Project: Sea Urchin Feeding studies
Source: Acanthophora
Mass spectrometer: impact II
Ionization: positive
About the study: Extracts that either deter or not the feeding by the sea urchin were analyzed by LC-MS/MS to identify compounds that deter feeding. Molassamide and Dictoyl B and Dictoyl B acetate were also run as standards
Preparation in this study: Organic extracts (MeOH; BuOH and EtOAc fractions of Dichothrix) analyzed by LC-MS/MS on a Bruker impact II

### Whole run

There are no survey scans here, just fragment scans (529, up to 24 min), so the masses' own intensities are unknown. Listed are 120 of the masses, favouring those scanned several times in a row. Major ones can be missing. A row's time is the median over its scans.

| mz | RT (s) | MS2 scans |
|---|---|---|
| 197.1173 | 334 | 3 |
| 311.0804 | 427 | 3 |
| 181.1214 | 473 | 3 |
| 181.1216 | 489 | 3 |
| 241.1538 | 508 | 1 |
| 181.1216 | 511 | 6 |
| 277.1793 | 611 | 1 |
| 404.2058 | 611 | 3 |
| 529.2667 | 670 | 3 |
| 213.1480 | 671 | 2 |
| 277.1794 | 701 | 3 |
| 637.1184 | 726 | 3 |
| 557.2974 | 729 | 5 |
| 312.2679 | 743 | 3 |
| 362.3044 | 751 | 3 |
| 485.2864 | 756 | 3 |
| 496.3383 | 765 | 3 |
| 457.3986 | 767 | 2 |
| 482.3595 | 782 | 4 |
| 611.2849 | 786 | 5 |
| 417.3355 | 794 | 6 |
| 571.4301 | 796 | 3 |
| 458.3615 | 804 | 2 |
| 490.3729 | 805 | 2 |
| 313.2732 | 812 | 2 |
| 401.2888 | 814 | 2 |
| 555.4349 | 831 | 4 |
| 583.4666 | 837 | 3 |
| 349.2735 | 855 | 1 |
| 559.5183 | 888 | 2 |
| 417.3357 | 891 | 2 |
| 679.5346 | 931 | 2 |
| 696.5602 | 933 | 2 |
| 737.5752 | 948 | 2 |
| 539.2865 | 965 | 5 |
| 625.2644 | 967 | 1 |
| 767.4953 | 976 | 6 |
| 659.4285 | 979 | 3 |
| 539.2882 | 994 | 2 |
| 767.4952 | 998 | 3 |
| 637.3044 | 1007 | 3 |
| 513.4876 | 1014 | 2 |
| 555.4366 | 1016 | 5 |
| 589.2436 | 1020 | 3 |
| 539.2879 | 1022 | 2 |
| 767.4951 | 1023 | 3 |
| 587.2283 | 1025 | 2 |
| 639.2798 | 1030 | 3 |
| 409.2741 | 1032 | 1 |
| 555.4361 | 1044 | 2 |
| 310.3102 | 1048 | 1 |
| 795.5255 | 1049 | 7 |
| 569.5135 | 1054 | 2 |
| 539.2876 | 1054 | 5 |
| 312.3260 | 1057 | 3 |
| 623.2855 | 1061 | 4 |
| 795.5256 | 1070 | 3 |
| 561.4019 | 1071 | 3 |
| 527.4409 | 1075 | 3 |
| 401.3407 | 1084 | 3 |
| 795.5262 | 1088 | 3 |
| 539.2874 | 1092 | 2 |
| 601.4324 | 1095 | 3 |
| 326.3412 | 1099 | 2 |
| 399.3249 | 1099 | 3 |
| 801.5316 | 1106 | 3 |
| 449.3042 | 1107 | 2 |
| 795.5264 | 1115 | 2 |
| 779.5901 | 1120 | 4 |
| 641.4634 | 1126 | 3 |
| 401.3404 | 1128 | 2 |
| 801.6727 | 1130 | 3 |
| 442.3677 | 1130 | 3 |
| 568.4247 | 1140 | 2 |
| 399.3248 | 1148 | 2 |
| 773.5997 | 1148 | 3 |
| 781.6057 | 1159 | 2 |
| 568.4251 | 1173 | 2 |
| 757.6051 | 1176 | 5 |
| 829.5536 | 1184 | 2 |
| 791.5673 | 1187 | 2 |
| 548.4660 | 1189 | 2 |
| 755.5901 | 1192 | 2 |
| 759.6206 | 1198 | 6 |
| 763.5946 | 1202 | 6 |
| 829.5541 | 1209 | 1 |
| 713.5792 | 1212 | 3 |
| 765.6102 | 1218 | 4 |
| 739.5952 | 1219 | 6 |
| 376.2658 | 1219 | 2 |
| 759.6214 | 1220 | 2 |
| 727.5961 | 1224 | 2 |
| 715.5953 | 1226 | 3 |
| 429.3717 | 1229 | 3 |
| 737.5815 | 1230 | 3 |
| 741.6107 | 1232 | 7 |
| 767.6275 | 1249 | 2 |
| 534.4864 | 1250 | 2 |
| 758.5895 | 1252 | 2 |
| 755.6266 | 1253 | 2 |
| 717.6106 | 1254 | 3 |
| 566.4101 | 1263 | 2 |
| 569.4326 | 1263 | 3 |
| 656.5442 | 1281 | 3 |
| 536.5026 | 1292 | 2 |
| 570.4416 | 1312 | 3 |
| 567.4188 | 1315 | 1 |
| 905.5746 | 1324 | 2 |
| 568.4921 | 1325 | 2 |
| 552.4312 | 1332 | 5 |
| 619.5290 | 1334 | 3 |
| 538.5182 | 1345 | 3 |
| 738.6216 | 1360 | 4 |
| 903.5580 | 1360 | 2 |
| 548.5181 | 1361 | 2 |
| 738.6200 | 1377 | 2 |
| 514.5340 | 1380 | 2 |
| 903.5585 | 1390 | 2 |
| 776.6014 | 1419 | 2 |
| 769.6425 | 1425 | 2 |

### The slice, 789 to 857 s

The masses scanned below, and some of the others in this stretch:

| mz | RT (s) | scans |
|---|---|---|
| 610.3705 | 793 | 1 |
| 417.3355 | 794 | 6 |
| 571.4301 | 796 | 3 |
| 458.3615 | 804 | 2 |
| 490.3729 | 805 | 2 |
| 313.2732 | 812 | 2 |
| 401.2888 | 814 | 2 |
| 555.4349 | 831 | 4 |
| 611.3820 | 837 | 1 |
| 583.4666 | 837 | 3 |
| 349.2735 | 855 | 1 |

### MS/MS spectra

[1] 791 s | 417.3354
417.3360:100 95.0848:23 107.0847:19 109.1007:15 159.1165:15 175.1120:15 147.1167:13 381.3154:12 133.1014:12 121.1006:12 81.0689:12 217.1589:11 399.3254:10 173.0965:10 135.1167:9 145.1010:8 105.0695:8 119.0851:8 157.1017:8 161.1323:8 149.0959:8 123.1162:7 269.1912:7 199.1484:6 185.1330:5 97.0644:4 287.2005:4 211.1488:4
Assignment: C27H45O3+; most likely C27H44O3 as [M+H]+. No structure assigned. Class: Steroids and steroid derivatives.
Peak formulas, by exact mass: 417.3360 precursor | 399.3254 C27H43O2+ (H2O lost) | 381.3154 C27H41O+ (2 H2O lost) | 287.2005 C19H27O2+ | 217.1589 C15H21O+ | 199.1484 C15H19+ | 175.1120 C12H15O+ | 173.0965 C12H13O+ | 161.1323 C12H17+ | 159.1165 C12H15+ | 157.1017 C12H13+ | 149.0959 C10H13O+ | 147.1167 C11H15+ | 145.1010 C11H13+ | 135.1167 C10H15+ | 133.1014 C10H13+ | 123.1162 C9H15+ | 121.1006 C9H13+ | 119.0851 C9H11+ | 109.1007 C8H13+ | 107.0847 C8H11+ | 105.0695 C8H9+ | 97.0644 C6H9O+ | 95.0848 C7H11+ | 81.0689 C6H9+
Chance of each structure for C27H44O3 [M+H]+: 7alpha,26-dihydroxycholest-4-en-3-one, CC(CO)CCCC(C)C1CCC2C3C(O)CC4=CC(=O)CCC4(C)C3CCC12C (0.05) | 7-keto-25-hydroxycholesterol, CC(CCCC(C)(C)O)C1CCC2C3C(=O)C=C4CC(O)CCC4(C)C3CCC12C (0.04) | epoxy-7alpha-hydroxycholesterol, CC(CCC1OC1(C)C)C1CCC2C3C(O)C=C4CC(O)CCC4(C)C3CCC12C (0.03) | other (0.88)

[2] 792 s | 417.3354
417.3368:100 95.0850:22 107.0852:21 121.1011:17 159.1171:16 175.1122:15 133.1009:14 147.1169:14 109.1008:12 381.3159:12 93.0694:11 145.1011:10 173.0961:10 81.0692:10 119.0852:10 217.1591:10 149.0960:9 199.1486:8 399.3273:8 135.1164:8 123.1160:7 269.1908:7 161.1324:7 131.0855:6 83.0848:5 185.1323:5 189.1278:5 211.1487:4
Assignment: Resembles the [M+H]+ spectrum of 7-Oxocholesterol (CC(C)CCCC(C)C1CCC2C3C(=O)C=C4CC(O)CCC4(C)C3CCC12C, m/z 401.3414); the precursor differs by +O. That gives C27H44O3 ([M+H]+). The formula is firmer than the structure.
Peak formulas, by exact mass: 417.3368 precursor | 381.3159 C27H41O+ (2 H2O lost) | 211.1487 C16H19+ | 199.1486 C15H19+ | 189.1278 C13H17O+ | 185.1323 C14H17+ | 175.1122 C12H15O+ | 173.0961 C12H13O+ | 159.1171 C12H15+ | 149.0960 C10H13O+ | 147.1169 C11H15+ | 145.1011 C11H13+ | 135.1164 C10H15+ | 133.1009 C10H13+ | 131.0855 C10H11+ | 123.1160 C9H15+ | 121.1011 C9H13+ | 119.0852 C9H11+ | 109.1008 C8H13+ | 107.0852 C8H11+ | 95.0850 C7H11+ | 93.0694 C7H9+ | 83.0848 C6H11+ | 81.0692 C6H9+

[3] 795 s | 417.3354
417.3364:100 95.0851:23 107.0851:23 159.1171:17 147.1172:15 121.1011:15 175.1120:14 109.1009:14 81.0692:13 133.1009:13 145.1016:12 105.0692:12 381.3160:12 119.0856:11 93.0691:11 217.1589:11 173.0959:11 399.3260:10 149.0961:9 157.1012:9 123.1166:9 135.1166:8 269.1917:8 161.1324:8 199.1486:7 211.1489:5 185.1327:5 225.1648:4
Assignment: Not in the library, but it fragments like 7-Oxocholesterol (CC(C)CCCC(C)C1CCC2C3C(=O)C=C4CC(O)CCC4(C)C3CCC12C) offset by +15.9949 = +O. Formula C27H44O3, [M+H]+. Treat the relationship as a lead only.
Peak formulas, by exact mass: 417.3364 precursor | 399.3260 C27H43O2+ (H2O lost) | 381.3160 C27H41O+ (2 H2O lost) | 199.1486 C15H19+ | 185.1327 C14H17+ | 175.1120 C12H15O+ | 173.0959 C12H13O+ | 159.1171 C12H15+ | 157.1012 C12H13+ | 149.0961 C10H13O+ | 147.1172 C11H15+ | 145.1016 C11H13+ | 135.1166 C10H15+ | 133.1009 C10H13+ | 123.1166 C9H15+ | 121.1011 C9H13+ | 119.0856 C9H11+ | 109.1009 C8H13+ | 107.0851 C8H11+ | 105.0692 C8H9+ | 95.0851 C7H11+ | 93.0691 C7H9+ | 81.0692 C6H9+

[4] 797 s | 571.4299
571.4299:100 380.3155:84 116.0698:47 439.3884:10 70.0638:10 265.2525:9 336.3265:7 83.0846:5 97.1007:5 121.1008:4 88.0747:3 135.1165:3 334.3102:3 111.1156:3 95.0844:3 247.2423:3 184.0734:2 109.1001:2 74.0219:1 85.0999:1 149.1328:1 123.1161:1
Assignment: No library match. Tentative formulas, best first: C31H59N2O7+ 0.32. Precursor loses C5H8O4 to 439.3884. Fragments with one fitting formula: 116.0698 C5H10NO2+, 97.1007 C7H13+, 83.0846 C6H11+.

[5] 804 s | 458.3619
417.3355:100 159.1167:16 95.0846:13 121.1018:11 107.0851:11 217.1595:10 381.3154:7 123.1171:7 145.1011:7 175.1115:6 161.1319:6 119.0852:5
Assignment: Composition C29H48NO3+; not identified further. This ion alone may not settle the call.
Peak formulas, by exact mass: 417.3355 C27H45O3+ (C2H3N lost) | 381.3154 C27H41O+ (C2H7NO2 lost) | 175.1115 C12H15O+ | 161.1319 C12H17+ | 159.1167 C12H15+ | 145.1011 C11H13+ | 123.1171 C9H15+ | 121.1018 C9H13+ | 119.0852 C9H11+ | 107.0851 C8H11+ | 95.0846 C7H11+

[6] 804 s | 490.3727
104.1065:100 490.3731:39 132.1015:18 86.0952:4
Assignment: [M+H]+ of C26H51NO7; a weak lead is LDGCC 16:0, CCCCCCCCCCCCCCCC(=O)OCC(O)COC(OCC[N+](C)(C)C)C(=O)[O-] or something close to it.
Peak formulas, by exact mass: 490.3731 precursor | 132.1015 C6H14NO2+ | 104.1065 C5H14NO+
Chance of each structure for C26H51NO7 [M+H]+: LDGCC 16:0, CCCCCCCCCCCCCCCC(=O)OCC(O)COC(OCC[N+](C)(C)C)C(=O)[O-] (0.42) | other (0.58)

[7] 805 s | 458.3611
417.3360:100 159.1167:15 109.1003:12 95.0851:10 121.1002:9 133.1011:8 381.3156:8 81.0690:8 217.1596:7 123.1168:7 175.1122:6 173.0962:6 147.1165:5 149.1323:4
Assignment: Best ion formula, uncertain: C29H48NO3+. This ion alone may not settle the call.
Peak formulas, by exact mass: 417.3360 C27H45O3+ (C2H3N lost) | 381.3156 C27H41O+ (C2H7NO2 lost) | 175.1122 C12H15O+ | 173.0962 C12H13O+ | 159.1167 C12H15+ | 149.1323 C11H17+ | 147.1165 C11H15+ | 133.1011 C10H13+ | 123.1168 C9H15+ | 121.1002 C9H13+ | 109.1003 C8H13+ | 95.0851 C7H11+ | 81.0690 C6H9+

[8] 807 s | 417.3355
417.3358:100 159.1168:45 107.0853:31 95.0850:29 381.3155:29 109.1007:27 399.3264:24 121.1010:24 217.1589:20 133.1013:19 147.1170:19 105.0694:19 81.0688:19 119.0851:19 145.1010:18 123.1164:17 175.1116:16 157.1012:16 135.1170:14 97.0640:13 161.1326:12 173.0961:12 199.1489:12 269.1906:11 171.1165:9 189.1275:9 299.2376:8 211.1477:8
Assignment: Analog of 7-Oxocholesterol (CC(C)CCCC(C)C1CCC2C3C(=O)C=C4CC(O)CCC4(C)C3CCC12C); mass difference +15.9949, +O. Likely C27H44O3, observed as [M+H]+. The formula is firmer than the structure.
Peak formulas, by exact mass: 417.3358 precursor | 399.3264 C27H43O2+ (H2O lost) | 381.3155 C27H41O+ (2 H2O lost) | 211.1477 C16H19+ | 189.1275 C13H17O+ | 175.1116 C12H15O+ | 173.0961 C12H13O+ | 171.1165 C13H15+ | 159.1168 C12H15+ | 157.1012 C12H13+ | 147.1170 C11H15+ | 145.1010 C11H13+ | 135.1170 C10H15+ | 133.1013 C10H13+ | 123.1164 C9H15+ | 121.1010 C9H13+ | 119.0851 C9H11+ | 109.1007 C8H13+ | 107.0853 C8H11+ | 105.0694 C8H9+ | 97.0640 C6H9O+ | 95.0850 C7H11+ | 81.0688 C6H9+

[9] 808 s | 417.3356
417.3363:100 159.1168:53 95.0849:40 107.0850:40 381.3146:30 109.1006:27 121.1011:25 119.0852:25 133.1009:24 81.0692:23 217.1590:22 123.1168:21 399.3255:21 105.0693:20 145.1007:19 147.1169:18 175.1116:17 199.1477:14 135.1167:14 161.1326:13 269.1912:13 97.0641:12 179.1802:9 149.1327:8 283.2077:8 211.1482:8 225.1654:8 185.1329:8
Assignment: Composition C27H45O3+; not identified further. Class: Steroids and steroid derivatives.
Peak formulas, by exact mass: 417.3363 precursor | 399.3255 C27H43O2+ (H2O lost) | 381.3146 C27H41O+ (2 H2O lost) | 217.1590 C15H21O+ | 211.1482 C16H19+ | 199.1477 C15H19+ | 185.1329 C14H17+ | 175.1116 C12H15O+ | 161.1326 C12H17+ | 159.1168 C12H15+ | 149.1327 C11H17+ | 147.1169 C11H15+ | 145.1007 C11H13+ | 135.1167 C10H15+ | 133.1009 C10H13+ | 123.1168 C9H15+ | 121.1011 C9H13+ | 119.0852 C9H11+ | 109.1006 C8H13+ | 107.0850 C8H11+ | 105.0693 C8H9+ | 97.0641 C6H9O+ | 95.0849 C7H11+ | 81.0692 C6H9+

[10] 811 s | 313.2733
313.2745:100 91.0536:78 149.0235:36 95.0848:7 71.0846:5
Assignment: Tentatively the lipid MG 16:0 (C19H38O4, [M+H-H2O]+).
Peak formulas, by exact mass: 313.2745 precursor | 95.0848 C7H11+ | 91.0536 C7H7+ | 71.0846 C5H11+

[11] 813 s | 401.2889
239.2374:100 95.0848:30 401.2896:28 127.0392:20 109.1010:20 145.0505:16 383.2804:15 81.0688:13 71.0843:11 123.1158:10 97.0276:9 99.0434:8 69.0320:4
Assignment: Composition C22H41O6+; not identified further.
Peak formulas, by exact mass: 401.2896 precursor | 239.2374 C16H31O+ | 127.0392 C6H7O3+ | 123.1158 C9H15+ | 109.1010 C8H13+ | 99.0434 C5H7O2+ | 97.0276 C5H5O2+ | 95.0848 C7H11+ | 81.0688 C6H9+

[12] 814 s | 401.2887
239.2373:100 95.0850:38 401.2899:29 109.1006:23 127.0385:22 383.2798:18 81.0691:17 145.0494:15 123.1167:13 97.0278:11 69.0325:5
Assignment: Composition C22H41O6+; not identified further.
Peak formulas, by exact mass: 401.2899 precursor | 383.2798 C22H39O5+ (H2O lost) | 239.2373 C16H31O+ | 145.0494 C6H9O4+ | 127.0385 C6H7O3+ | 123.1167 C9H15+ | 109.1006 C8H13+ | 97.0278 C5H5O2+ | 95.0850 C7H11+ | 81.0691 C6H9+ | 69.0325 C4H5O+

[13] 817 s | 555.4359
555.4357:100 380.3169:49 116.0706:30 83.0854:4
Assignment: Composition C31H59N2O6+; not identified further.
Peak formulas, by exact mass: 555.4357 precursor | 380.3169 C23H42NO3+ | 116.0706 C5H10NO2+ | 83.0854 C6H11+

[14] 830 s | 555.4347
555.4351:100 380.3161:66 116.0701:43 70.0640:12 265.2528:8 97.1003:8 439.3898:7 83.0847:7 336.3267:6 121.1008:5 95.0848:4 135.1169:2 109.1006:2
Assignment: Composition C31H59N2O6+; not identified further. Class: Carboxylic acids and derivatives.
Peak formulas, by exact mass: 555.4351 precursor | 439.3898 C26H51N2O3+ | 380.3161 C23H42NO3+ | 336.3267 C22H42NO+ | 265.2528 C18H33O+ | 121.1008 C9H13+ | 116.0701 C5H10NO2+ | 97.1003 C7H13+ | 95.0848 C7H11+ | 83.0847 C6H11+ | 70.0640 C4H8N+

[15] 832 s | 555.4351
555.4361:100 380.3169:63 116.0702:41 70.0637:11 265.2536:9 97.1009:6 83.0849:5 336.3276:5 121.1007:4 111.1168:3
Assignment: Composition C31H59N2O6+; not identified further. Class: Carboxylic acids and derivatives.
Peak formulas, by exact mass: 555.4361 precursor | 380.3169 C23H42NO3+ | 121.1007 C9H13+ | 116.0702 C5H10NO2+ | 111.1168 C8H15+ | 97.1009 C7H13+ | 83.0849 C6H11+

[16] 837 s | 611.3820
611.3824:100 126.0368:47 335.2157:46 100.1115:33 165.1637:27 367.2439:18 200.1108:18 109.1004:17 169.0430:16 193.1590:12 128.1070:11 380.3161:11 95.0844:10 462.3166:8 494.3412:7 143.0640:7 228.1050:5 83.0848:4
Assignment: [M+H]+ of C31H54N4O6S; probably CCCC(CCC(C)C1OC(=O)C(C)NC(=O)C(C(C)CC)N(C)C(=O)C2(C)CSC(=N2)C(C)NC(=O)C1(C)C)OC or a near isomer. Class: Peptidomimetics.
Peak formulas, by exact mass: 611.3824 precursor | 494.3412 C27H48N3O3S+ | 380.3161 C23H42NO3+ | 367.2439 C19H33N3O4+• | 228.1050 C11H18NO2S+ | 200.1108 C10H18NOS+ | 193.1590 C13H21O+ | 169.0430 C7H9N2OS+ | 165.1637 C12H21+ | 143.0640 C6H11N2S+ | 128.1070 C7H14NO+ | 126.0368 C6H8NS+ | 109.1004 C8H13+ | 100.1115 C6H14N+ | 95.0844 C7H11+ | 83.0848 C6H11+

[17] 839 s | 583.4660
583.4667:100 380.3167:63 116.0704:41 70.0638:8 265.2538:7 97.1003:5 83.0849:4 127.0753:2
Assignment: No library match. Tentative formulas, best first: C33H63N2O6+ 0.21. Fragments with one fitting formula: 116.0704 C5H10NO2+, 97.1003 C7H13+, 83.0849 C6H11+.

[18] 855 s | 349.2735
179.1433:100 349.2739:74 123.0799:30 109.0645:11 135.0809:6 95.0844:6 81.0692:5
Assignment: C22H37O3+; most likely C22H36O3 as [M+H]+. No structure assigned.
Peak formulas, by exact mass: 349.2739 precursor | 179.1433 C12H19O+ | 135.0809 C9H11O+ | 123.0799 C8H11O+ | 109.0645 C7H9O+ | 95.0844 C7H11+ | 81.0692 C6H9+
Chance of each structure for C22H36O3 [M+H]+: 12,15-Epoxy-13,14-dimethyleicosa-10,12,14-trienoic acid, CCCCCc1oc(C=CCCCCCCCCC(=O)O)c(C)c1C (0.50) | 10-(4-octylfuran-3-yl)dec-8-enoic acid, CCCCCCCCc1cocc1CC=CCCCCCCC(=O)O (0.04) | other (0.46)

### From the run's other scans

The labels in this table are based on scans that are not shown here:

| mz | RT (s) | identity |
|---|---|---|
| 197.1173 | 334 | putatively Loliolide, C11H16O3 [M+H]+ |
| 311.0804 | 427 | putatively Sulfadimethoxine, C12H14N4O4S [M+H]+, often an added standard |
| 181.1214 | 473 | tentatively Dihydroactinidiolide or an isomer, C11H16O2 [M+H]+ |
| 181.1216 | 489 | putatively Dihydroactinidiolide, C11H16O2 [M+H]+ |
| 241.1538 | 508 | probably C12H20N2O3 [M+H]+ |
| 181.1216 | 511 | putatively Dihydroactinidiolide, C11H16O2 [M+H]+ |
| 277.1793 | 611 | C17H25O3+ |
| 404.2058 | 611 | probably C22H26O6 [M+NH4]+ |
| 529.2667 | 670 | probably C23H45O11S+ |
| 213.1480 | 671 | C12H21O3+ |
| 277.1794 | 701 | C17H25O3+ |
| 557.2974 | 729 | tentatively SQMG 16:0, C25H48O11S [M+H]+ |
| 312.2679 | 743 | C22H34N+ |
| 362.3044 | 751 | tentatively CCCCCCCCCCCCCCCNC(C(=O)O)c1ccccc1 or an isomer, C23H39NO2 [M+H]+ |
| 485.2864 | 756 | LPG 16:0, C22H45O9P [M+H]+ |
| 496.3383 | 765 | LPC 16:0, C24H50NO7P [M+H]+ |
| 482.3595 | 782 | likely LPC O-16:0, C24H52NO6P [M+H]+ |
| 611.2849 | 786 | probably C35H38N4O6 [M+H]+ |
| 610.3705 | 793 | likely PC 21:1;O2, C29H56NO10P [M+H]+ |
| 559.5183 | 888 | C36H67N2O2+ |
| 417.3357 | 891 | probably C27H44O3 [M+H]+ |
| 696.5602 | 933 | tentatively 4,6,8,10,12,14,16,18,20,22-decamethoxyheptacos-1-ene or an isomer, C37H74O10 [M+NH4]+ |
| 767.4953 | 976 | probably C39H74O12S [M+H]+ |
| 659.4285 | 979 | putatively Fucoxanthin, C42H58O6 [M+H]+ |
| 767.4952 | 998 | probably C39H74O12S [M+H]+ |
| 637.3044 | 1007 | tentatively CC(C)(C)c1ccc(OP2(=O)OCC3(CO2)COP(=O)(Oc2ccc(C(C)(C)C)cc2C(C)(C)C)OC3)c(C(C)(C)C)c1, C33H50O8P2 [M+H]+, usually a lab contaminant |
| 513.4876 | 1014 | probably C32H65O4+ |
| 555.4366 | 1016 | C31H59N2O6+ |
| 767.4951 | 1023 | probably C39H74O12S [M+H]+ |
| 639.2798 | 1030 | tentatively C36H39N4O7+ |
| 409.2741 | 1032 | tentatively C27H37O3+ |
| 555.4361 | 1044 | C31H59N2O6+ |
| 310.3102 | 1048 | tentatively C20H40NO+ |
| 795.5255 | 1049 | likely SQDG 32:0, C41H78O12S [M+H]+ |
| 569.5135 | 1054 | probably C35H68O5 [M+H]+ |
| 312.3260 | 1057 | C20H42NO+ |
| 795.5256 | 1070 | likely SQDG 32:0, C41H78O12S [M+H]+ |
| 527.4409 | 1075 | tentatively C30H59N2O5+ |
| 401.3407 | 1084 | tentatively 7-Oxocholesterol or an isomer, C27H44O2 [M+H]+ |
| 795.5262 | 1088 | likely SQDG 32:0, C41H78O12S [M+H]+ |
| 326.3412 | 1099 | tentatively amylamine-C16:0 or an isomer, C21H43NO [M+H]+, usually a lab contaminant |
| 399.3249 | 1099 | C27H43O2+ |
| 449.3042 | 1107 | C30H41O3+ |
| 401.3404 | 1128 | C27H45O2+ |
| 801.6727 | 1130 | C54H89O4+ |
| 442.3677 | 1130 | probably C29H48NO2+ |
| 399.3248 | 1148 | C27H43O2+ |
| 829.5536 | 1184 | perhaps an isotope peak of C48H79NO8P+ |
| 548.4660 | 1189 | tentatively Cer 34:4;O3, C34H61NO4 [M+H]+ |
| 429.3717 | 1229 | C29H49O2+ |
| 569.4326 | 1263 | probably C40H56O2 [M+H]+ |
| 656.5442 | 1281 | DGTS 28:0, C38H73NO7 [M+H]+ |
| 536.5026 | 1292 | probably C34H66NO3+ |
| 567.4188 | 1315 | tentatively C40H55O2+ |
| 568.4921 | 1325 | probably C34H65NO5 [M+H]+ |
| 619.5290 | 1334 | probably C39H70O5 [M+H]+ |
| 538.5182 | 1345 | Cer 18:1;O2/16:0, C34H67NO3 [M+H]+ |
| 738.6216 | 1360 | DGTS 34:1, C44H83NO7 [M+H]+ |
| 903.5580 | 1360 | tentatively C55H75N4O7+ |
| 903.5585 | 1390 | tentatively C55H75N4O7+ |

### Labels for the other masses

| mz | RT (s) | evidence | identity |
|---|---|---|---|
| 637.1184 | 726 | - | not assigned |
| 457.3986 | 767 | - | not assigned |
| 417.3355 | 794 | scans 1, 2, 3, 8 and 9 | probably C27H44O3 [M+H]+ |
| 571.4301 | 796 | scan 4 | not assigned |
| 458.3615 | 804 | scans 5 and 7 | probably C29H48NO3+ |
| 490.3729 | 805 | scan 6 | tentatively LDGCC 16:0 or an isomer, C26H51NO7 [M+H]+ |
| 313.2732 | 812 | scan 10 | tentatively MG 16:0, C19H38O4 [M+H-H2O]+ |
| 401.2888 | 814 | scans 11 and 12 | C22H41O6+ |
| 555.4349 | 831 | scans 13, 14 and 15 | C31H59N2O6+ |
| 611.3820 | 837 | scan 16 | likely CCCC(CCC(C)C1OC(=O)C(C)NC(=O)C(C(C)CC)N(C)C(=O)C2(C)CSC(=N2)C(C)NC(=O)C1(C)C)OC or an isomer, C31H54N4O6S [M+H]+ |
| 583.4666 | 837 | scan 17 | not assigned |
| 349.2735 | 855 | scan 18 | probably C22H36O3 [M+H]+ |
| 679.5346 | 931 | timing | probably [M+H]+ of the molecule that gives 696.5602 (C37H74O10) |
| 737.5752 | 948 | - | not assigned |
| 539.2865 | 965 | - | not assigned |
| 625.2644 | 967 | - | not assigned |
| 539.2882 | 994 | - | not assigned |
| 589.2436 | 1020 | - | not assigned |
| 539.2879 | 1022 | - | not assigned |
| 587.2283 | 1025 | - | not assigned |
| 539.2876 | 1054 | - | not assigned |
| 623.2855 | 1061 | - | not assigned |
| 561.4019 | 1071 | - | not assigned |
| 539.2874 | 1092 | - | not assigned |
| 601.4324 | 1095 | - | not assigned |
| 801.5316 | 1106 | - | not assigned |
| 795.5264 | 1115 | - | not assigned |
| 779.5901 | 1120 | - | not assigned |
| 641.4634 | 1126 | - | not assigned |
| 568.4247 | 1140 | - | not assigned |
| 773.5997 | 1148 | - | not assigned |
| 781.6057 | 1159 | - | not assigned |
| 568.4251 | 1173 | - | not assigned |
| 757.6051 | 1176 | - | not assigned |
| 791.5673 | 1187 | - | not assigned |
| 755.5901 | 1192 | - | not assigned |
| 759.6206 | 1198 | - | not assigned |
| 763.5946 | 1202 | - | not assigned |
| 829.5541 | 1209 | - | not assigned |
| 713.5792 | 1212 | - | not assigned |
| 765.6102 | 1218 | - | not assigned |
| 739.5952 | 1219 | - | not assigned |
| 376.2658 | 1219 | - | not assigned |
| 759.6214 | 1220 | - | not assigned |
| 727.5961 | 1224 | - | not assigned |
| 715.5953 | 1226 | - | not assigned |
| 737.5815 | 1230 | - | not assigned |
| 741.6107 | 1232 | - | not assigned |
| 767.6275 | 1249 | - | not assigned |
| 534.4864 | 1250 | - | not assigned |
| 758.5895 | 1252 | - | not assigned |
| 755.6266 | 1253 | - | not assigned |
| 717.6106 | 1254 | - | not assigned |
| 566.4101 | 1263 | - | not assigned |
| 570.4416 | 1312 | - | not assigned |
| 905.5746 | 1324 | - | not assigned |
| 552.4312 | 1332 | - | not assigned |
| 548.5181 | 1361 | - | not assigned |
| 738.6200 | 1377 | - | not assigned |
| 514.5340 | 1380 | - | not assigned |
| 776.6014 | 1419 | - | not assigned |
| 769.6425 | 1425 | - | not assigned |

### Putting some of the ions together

- At 933 s, 2 masses probably come from one molecule, tentatively 4,6,8,10,12,14,16,18,20,22-decamethoxyheptacos-1-ene or an isomer (C37H74O10): 696.5602 [M+NH4]+ and 679.5346 [M+H]+.